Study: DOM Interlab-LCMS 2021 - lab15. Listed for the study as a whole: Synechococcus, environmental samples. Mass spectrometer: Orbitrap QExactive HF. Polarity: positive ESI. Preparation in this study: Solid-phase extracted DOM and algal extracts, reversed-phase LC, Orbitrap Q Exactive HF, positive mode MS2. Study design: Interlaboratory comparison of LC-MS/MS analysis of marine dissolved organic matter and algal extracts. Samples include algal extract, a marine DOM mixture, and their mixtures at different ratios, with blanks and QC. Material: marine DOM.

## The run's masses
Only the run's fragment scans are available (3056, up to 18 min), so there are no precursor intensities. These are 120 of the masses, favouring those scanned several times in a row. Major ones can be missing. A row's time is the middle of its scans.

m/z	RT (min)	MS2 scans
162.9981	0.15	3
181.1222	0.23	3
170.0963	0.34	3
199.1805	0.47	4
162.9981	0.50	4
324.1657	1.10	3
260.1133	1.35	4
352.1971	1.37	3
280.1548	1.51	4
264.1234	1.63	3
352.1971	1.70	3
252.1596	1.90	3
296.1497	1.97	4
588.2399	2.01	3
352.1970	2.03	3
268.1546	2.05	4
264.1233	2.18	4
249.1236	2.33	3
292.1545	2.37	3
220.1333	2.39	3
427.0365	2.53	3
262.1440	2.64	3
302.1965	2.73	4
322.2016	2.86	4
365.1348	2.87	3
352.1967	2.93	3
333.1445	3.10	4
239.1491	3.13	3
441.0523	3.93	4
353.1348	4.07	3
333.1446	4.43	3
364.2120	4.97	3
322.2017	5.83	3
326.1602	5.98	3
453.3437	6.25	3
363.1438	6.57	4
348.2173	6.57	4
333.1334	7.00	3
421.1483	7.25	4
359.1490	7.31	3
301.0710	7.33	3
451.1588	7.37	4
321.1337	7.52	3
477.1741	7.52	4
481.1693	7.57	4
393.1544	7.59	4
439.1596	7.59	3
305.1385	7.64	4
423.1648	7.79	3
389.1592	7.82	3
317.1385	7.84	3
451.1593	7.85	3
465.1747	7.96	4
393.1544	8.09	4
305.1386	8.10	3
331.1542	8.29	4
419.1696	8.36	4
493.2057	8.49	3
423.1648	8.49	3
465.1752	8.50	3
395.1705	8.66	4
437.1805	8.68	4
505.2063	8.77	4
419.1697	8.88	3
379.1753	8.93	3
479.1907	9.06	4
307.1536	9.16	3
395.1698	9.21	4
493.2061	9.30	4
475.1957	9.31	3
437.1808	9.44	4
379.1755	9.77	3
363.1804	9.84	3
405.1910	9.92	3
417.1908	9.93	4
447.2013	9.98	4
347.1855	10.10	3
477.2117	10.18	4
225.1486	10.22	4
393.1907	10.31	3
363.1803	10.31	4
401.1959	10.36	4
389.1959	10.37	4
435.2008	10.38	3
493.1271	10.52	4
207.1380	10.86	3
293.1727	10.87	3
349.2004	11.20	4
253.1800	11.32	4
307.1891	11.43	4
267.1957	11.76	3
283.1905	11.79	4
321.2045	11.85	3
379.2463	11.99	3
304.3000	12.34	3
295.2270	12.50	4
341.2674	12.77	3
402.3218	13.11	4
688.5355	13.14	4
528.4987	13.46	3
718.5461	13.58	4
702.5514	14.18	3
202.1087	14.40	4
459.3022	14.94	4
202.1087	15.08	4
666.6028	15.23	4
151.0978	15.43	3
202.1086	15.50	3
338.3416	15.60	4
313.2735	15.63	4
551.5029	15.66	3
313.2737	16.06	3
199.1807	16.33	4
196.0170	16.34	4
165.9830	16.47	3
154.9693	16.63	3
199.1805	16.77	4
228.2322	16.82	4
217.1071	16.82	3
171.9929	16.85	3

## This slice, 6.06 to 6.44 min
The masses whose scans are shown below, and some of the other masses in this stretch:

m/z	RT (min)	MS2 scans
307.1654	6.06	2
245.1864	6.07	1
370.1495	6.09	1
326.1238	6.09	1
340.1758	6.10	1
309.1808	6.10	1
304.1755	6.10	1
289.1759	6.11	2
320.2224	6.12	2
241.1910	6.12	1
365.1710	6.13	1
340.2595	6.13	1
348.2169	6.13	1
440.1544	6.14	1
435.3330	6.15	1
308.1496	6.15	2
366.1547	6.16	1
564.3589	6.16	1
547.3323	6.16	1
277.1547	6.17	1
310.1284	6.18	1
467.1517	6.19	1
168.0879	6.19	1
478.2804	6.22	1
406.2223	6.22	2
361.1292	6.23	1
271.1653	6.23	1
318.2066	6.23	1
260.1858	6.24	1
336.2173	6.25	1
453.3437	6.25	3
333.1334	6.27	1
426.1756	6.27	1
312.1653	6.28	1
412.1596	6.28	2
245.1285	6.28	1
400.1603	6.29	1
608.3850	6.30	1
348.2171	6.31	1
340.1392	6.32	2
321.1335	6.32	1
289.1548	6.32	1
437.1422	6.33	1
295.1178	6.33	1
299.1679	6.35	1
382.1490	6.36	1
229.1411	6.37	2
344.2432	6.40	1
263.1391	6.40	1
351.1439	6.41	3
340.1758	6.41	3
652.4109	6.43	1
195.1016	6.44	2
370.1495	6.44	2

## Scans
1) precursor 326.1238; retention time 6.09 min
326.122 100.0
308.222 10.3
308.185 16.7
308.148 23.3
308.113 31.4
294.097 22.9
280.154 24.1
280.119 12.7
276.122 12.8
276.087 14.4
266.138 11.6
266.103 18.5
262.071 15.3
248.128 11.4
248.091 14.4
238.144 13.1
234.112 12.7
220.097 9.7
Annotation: Best ion formula, uncertain: C15H20NO7+. This scan alone may not settle the call.
Peak assignments: 326.122 = C15H20NO7+ precursor; 308.113 = C15H18NO6+ (loss of H2O); 280.119 = C14H18NO5+ (loss of CH2O2); 276.087 = C14H14NO5+; 266.103 = C13H16NO5+ (loss of C2H4O2); 262.071 = C13H12NO5+; 248.128 = C14H18NO3+ (loss of CH2O4); 238.144 = C13H20NO3+ (loss of C2O4); 234.112 = C13H16NO3+ (loss of C2H4O4); 220.097 = C12H14NO3+ (loss of C3H6O4)

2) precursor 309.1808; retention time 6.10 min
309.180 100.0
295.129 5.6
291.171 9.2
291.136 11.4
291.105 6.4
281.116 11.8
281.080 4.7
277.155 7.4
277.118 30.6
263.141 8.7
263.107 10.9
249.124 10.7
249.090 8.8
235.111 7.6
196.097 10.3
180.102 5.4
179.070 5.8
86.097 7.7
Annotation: Best ion formula, uncertain: C16H25N2O4+. This scan alone may not settle the call.

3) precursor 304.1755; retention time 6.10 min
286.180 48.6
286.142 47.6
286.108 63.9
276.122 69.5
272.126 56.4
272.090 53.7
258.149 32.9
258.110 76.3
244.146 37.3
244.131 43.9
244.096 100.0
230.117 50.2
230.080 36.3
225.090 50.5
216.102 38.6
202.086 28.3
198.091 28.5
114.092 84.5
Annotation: Probably not a sample metabolite as such: calcium adduct ion, CaC9H29N4O3Na+.

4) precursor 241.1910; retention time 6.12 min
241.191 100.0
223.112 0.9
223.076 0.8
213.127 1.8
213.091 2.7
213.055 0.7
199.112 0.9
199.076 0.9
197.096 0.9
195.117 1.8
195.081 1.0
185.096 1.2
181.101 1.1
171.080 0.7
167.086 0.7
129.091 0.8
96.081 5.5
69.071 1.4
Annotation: Best ion formula, uncertain: C13H25N2O2+. This scan alone may not settle the call.

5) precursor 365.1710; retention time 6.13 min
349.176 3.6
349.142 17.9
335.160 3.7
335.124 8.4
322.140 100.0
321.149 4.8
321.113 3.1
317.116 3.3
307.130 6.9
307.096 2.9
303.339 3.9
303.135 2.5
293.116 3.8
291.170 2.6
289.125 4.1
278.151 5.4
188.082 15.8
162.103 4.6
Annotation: Ion formula C18H25N2O6+; adduct and structure open. This scan alone may not settle the call.

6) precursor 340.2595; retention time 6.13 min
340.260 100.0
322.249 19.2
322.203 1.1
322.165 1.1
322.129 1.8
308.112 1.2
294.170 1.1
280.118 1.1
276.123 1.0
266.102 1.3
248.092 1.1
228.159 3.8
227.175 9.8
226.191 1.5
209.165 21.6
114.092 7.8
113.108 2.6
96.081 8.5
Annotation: [M+H]+ of C18H33N3O3; a weak lead is O=C1CCCCCNC(=O)CCCCCNC(=O)CCCCCN1 or something close to it.
Possible structures (probability): O=C1CCCCCNC(=O)CCCCCNC(=O)CCCCCN1 as [M+H]+ (0.39); 6-[6-(6-aminohexanoylamino)hexanoylamino]hexanoic acid, NCCCCCC(=O)NCCCCCC(=O)NCCCCCC(=O)O as [M+H-H2O]+ (0.03); other (0.58)
Peak assignments: 340.260 = C18H34N3O3+ precursor; 322.249 = C18H32N3O2+ (loss of H2O); 228.159 = C12H22NO3+ (loss of C6H12N2); 227.175 = C12H23N2O2+ (loss of C6H11NO); 226.191 = C12H24N3O+ (loss of C6H10O2); 209.165 = C12H21N2O+ (loss of C6H13NO2); 114.092 = C6H12NO+; 113.108 = C6H13N2+; 96.081 = C6H10N+

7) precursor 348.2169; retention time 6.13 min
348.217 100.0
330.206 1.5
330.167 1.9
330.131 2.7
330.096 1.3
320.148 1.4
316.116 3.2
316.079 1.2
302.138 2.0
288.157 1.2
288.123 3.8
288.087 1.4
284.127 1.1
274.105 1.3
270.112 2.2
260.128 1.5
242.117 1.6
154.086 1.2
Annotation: Unknown.

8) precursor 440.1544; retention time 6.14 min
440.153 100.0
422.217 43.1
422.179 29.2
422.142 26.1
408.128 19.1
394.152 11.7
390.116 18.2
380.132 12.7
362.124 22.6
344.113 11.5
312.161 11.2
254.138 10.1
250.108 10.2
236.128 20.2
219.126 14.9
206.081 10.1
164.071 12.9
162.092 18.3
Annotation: Mass differences fit CH4O to 408.128.

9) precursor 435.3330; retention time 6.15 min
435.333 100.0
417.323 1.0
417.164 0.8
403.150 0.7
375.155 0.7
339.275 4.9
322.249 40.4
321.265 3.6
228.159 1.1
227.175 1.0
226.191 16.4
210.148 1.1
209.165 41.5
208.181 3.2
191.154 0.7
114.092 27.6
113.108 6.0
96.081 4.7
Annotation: Best ion formula, uncertain: C24H43N4O3+.
Peak assignments: 435.333 = C24H43N4O3+ precursor; 339.275 = C18H35N4O2+ (loss of C6H8O); 322.249 = C18H32N3O2+ (loss of C6H11NO); 321.265 = C18H33N4O+ (loss of C6H10O2); 226.191 = C12H24N3O+; 209.165 = C12H21N2O+; 208.181 = C12H22N3+; 114.092 = C6H12NO+; 113.108 = C6H13N2+; 96.081 = C6H10N+

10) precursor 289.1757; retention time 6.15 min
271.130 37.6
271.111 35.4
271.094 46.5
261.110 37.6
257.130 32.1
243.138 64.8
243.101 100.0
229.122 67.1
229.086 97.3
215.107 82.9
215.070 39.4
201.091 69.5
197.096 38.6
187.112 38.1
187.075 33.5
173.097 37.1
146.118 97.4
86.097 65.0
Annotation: Ion formula C13H25N2O5+; adduct and structure open. This scan alone may not settle the call.

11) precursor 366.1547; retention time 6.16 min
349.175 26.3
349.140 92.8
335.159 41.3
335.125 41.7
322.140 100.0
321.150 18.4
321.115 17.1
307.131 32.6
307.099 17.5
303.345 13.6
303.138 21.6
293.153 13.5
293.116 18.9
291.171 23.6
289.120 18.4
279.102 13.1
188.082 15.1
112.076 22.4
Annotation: Fragments with one fitting formula: 112.076 C6H10NO+.

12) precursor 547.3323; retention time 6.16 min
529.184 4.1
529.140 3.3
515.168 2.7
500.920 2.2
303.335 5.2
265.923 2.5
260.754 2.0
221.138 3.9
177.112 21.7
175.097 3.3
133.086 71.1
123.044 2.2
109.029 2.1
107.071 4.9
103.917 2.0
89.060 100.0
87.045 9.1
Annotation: Likely dodecaethylene glycol, OCCOCCOCCOCCOCCOCCOCCOCCOCCOCCOCCOCCO (C24H50O13, [M+H]+). Class: Organooxygen compounds.
Possible structures for C24H50O13 [M+H]+ (probability): dodecaethylene glycol, OCCOCCOCCOCCOCCOCCOCCOCCOCCOCCOCCOCCO (0.83); other (0.17)
Peak assignments: 177.112 = C8H17O4+; 133.086 = C6H13O3+; 107.071 = C4H11O3+; 89.060 = C4H9O2+; 87.045 = C4H7O2+

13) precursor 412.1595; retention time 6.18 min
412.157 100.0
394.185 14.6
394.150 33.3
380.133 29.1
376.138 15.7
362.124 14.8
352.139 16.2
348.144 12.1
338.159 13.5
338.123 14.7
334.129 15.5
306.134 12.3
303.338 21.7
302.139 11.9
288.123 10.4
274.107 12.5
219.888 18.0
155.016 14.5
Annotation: Mass differences fit H2O to 394.150, CH4O to 380.133, 2 H2O to 376.138, C2H4O2 to 352.139.

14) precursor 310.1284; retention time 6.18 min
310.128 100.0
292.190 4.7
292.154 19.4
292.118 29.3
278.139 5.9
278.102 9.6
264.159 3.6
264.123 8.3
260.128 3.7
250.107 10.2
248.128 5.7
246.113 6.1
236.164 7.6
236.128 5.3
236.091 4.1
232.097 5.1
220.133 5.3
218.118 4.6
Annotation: Ion formula C15H20NO6+; adduct and structure open.

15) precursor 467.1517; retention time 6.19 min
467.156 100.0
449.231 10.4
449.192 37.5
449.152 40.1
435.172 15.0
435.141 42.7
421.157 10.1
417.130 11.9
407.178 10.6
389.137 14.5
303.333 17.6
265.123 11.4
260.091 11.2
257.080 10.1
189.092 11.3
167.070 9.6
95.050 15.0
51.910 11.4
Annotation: Fragments with one fitting formula: 95.050 C6H7O+.

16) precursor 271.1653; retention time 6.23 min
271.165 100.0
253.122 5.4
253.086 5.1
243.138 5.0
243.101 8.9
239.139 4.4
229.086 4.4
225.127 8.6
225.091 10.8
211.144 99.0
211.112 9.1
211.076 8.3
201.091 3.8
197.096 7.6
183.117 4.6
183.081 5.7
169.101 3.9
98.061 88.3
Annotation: Best ion formula, uncertain: C13H23N2O4+. Another ion of the same compound would help confirm this.
Peak assignments: 271.165 = C13H23N2O4+ precursor; 211.144 = C11H19N2O2+ (loss of C2H4O2); 98.061 = C5H8NO+ (loss of C8H15NO3)

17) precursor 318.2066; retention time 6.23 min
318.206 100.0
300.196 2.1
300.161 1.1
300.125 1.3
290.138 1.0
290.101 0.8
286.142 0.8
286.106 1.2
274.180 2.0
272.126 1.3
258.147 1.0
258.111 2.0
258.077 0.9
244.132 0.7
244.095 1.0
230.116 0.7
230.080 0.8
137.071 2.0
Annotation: Best ion formula, uncertain: C19H28NO3+.

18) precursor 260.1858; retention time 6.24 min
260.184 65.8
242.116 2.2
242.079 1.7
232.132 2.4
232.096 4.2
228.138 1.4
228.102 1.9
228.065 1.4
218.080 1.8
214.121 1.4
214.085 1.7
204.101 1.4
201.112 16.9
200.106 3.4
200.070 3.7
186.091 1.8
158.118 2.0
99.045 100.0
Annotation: Ranked ion formulas (unconfirmed): C13H26NO4+ 0.53. Under C13H26NO4+: peaks explained: 201.112 C10H17O4+, 99.045 C5H7O2+. Mass differences fit C3H9N to 201.112.

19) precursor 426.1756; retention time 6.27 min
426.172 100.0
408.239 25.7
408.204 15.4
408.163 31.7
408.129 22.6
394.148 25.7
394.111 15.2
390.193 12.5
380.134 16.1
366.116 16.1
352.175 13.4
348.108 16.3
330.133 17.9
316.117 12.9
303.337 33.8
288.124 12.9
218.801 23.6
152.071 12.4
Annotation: Mass differences fit C2H2O3 to 352.175. Fragments with one fitting formula: 152.071 C8H10NO2+.

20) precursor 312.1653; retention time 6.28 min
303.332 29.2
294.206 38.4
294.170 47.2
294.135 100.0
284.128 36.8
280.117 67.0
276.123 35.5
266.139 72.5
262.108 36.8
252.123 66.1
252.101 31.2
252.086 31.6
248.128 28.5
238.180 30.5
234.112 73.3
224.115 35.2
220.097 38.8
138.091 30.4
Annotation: No confident match or formula.

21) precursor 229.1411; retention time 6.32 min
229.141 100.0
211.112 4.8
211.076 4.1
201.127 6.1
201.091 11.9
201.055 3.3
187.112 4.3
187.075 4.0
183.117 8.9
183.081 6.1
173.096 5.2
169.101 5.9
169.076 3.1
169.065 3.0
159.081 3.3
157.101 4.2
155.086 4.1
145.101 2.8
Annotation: No confident match or formula.

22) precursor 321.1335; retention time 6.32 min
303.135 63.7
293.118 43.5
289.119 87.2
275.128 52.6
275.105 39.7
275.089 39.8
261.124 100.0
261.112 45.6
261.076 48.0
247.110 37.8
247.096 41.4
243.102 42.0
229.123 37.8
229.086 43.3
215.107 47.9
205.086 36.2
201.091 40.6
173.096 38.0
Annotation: Ion formula C17H21O6+; adduct and structure open.

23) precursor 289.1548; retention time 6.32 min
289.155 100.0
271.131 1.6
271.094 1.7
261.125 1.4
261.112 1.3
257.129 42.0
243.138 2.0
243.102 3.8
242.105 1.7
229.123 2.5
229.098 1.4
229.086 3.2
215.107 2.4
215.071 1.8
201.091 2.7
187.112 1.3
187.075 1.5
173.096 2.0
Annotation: Likely formula C16H20N2O3 ([M+H]+, ion C16H21N2O3+).
Possible structures for C16H20N2O3 [M+H]+ (probability): COC(=O)c1ccc(C)cc1C1=NC(C)(C(C)C)C(=O)N1 (0.06); Imazamethabenz methyl (meta), COC(=O)c1cc(C)ccc1C1=NC(C)(C(C)C)C(=O)N1 (0.04); other (0.90)
Peak assignments: 289.155 = C16H21N2O3+ precursor; 257.129 = C15H17N2O2+ (loss of CH4O); 243.102 = C15H15O3+ (loss of CH6N2); 229.123 = C15H17O2+ (loss of CH4N2O); 229.086 = C14H13O3+ (loss of C2H8N2); 215.107 = C14H15O2+ (loss of C2H6N2O); 215.071 = C13H11O3+ (loss of C3H10N2); 201.091 = C13H13O2+ (loss of C3H8N2O); 173.096 = C12H13O+ (loss of C4H8N2O2)

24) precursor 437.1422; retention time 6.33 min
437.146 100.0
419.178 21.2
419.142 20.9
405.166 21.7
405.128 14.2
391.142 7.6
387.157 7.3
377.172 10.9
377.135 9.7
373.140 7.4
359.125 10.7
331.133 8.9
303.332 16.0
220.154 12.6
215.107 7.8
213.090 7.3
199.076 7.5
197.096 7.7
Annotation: Best ion formula, uncertain: C21H25O10+. This scan alone may not settle the call.

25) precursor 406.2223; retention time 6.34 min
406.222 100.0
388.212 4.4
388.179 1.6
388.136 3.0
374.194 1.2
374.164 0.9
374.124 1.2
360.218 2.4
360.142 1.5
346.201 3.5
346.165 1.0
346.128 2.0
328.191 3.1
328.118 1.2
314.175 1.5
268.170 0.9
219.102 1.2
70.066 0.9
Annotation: Likely formula C22H31NO6 ([M+H]+, ion C22H32NO6+).

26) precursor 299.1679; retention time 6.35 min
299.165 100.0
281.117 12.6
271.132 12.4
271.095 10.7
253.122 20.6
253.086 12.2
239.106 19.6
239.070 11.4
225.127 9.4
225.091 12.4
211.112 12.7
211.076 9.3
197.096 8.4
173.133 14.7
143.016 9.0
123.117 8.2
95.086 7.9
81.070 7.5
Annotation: Fragments with one fitting formula: 123.117 C9H15+, 95.086 C7H11+, 81.070 C6H9+.

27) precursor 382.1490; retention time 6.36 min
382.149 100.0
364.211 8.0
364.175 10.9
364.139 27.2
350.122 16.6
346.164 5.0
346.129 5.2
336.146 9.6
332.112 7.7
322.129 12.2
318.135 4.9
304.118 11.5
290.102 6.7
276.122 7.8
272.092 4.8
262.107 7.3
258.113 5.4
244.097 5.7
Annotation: Mass differences fit H2O to 364.139, 2 H2O to 346.129, CH2O2 to 336.146, C2H4O2 to 322.129.

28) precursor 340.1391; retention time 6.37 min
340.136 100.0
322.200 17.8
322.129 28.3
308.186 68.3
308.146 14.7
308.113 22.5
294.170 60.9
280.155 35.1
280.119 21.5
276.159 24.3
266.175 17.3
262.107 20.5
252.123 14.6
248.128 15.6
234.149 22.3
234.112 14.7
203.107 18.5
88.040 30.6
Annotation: Best ion formula, uncertain: C16H22NO7+.

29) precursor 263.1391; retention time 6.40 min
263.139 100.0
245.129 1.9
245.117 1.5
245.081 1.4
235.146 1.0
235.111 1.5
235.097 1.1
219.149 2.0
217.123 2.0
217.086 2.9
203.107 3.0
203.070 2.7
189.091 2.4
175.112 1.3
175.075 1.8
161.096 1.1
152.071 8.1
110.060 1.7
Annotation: Best ion formula, uncertain: C14H19N2O3+. This spectrum alone may not be enough to confirm it.
Peak assignments: 263.139 = C14H19N2O3+ precursor; 245.129 = C14H17N2O2+ (loss of H2O); 235.146 = C13H19N2O2+ (loss of CO); 219.149 = C13H19N2O+ (loss of CO2); 217.086 = C13H13O3+ (loss of CH6N2); 203.107 = C13H15O2+ (loss of CH4N2O); 203.070 = C12H11O3+ (loss of C2H8N2); 189.091 = C12H13O2+ (loss of C2H6N2O); 175.112 = C12H15O+ (loss of C2H4N2O2); 175.075 = C11H11O2+ (loss of C3H8N2O); 161.096 = C11H13O+ (loss of C3H6N2O2); 152.071 = C8H10NO2+ (loss of C6H9NO); 110.060 = C6H8NO+ (loss of C8H11NO2)

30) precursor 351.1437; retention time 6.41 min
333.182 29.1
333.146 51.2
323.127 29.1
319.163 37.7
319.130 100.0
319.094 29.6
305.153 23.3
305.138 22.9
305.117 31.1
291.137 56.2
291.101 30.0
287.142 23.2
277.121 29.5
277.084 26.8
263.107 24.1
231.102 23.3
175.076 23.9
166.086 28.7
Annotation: Ion formula C18H23O7+; adduct and structure open. This scan alone may not settle the call.

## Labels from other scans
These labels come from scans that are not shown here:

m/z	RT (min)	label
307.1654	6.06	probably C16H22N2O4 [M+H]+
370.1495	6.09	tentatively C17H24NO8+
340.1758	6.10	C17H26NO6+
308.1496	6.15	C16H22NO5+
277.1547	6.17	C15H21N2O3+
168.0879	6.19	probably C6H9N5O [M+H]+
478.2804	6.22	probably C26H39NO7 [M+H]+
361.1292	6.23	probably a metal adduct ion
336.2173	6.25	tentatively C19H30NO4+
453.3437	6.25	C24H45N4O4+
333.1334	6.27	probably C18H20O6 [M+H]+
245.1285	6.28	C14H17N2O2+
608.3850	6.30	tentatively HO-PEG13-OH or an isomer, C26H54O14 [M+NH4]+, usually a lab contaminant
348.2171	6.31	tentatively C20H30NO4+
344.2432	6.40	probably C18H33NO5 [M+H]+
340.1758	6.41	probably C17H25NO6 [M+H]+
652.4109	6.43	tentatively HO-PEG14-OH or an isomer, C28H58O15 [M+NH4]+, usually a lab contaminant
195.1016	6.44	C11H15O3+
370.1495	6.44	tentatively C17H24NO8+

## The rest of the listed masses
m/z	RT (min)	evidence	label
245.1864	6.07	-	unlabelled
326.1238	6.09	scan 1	tentatively C15H20NO7+
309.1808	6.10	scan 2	tentatively C16H25N2O4+
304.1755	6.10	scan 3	probably a calcium adduct ion
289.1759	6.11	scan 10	probably C13H25N2O5+
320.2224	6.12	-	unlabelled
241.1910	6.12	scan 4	tentatively C13H25N2O2+
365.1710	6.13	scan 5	probably C18H25N2O6+
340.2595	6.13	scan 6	tentatively O=C1CCCCCNC(=O)CCCCCNC(=O)CCCCCN1 or an isomer, C18H33N3O3 [M+H]+, usually a lab contaminant
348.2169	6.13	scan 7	unlabelled
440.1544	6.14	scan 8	unlabelled
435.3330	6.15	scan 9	tentatively C24H43N4O3+
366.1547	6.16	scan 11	unlabelled
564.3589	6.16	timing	probably [M+NH4]+ of the molecule that gives 547.3323 (likely dodecaethylene glycol), usually a lab contaminant
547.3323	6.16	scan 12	likely dodecaethylene glycol, C24H50O13 [M+H]+, usually a lab contaminant
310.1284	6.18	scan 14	probably C15H20NO6+
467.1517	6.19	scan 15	unlabelled
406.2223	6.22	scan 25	probably C22H31NO6 [M+H]+
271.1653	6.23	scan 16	tentatively C13H23N2O4+
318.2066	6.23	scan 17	tentatively C19H28NO3+
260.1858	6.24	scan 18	unlabelled
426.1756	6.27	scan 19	unlabelled
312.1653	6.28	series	likely a PEG-type polymer or detergent, in a series with steps of C2H4O
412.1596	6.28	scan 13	unlabelled
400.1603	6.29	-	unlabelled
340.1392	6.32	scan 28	tentatively C16H22NO7+
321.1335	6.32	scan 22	probably C17H21O6+
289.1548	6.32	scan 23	probably C16H20N2O3 [M+H]+
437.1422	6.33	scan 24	tentatively C21H25O10+
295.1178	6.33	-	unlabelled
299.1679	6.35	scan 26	unlabelled
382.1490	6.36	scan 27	unlabelled
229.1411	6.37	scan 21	unlabelled
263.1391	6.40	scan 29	tentatively C14H19N2O3+
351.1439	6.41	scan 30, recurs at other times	probably C18H23O7+ (perhaps background, or a peak's tail)

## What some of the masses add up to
- At 6.16 min, 2 masses probably come from one molecule, likely dodecaethylene glycol (C24H50O13), usually a lab contaminant: 547.3323 [M+H]+ and 564.3589 [M+NH4]+.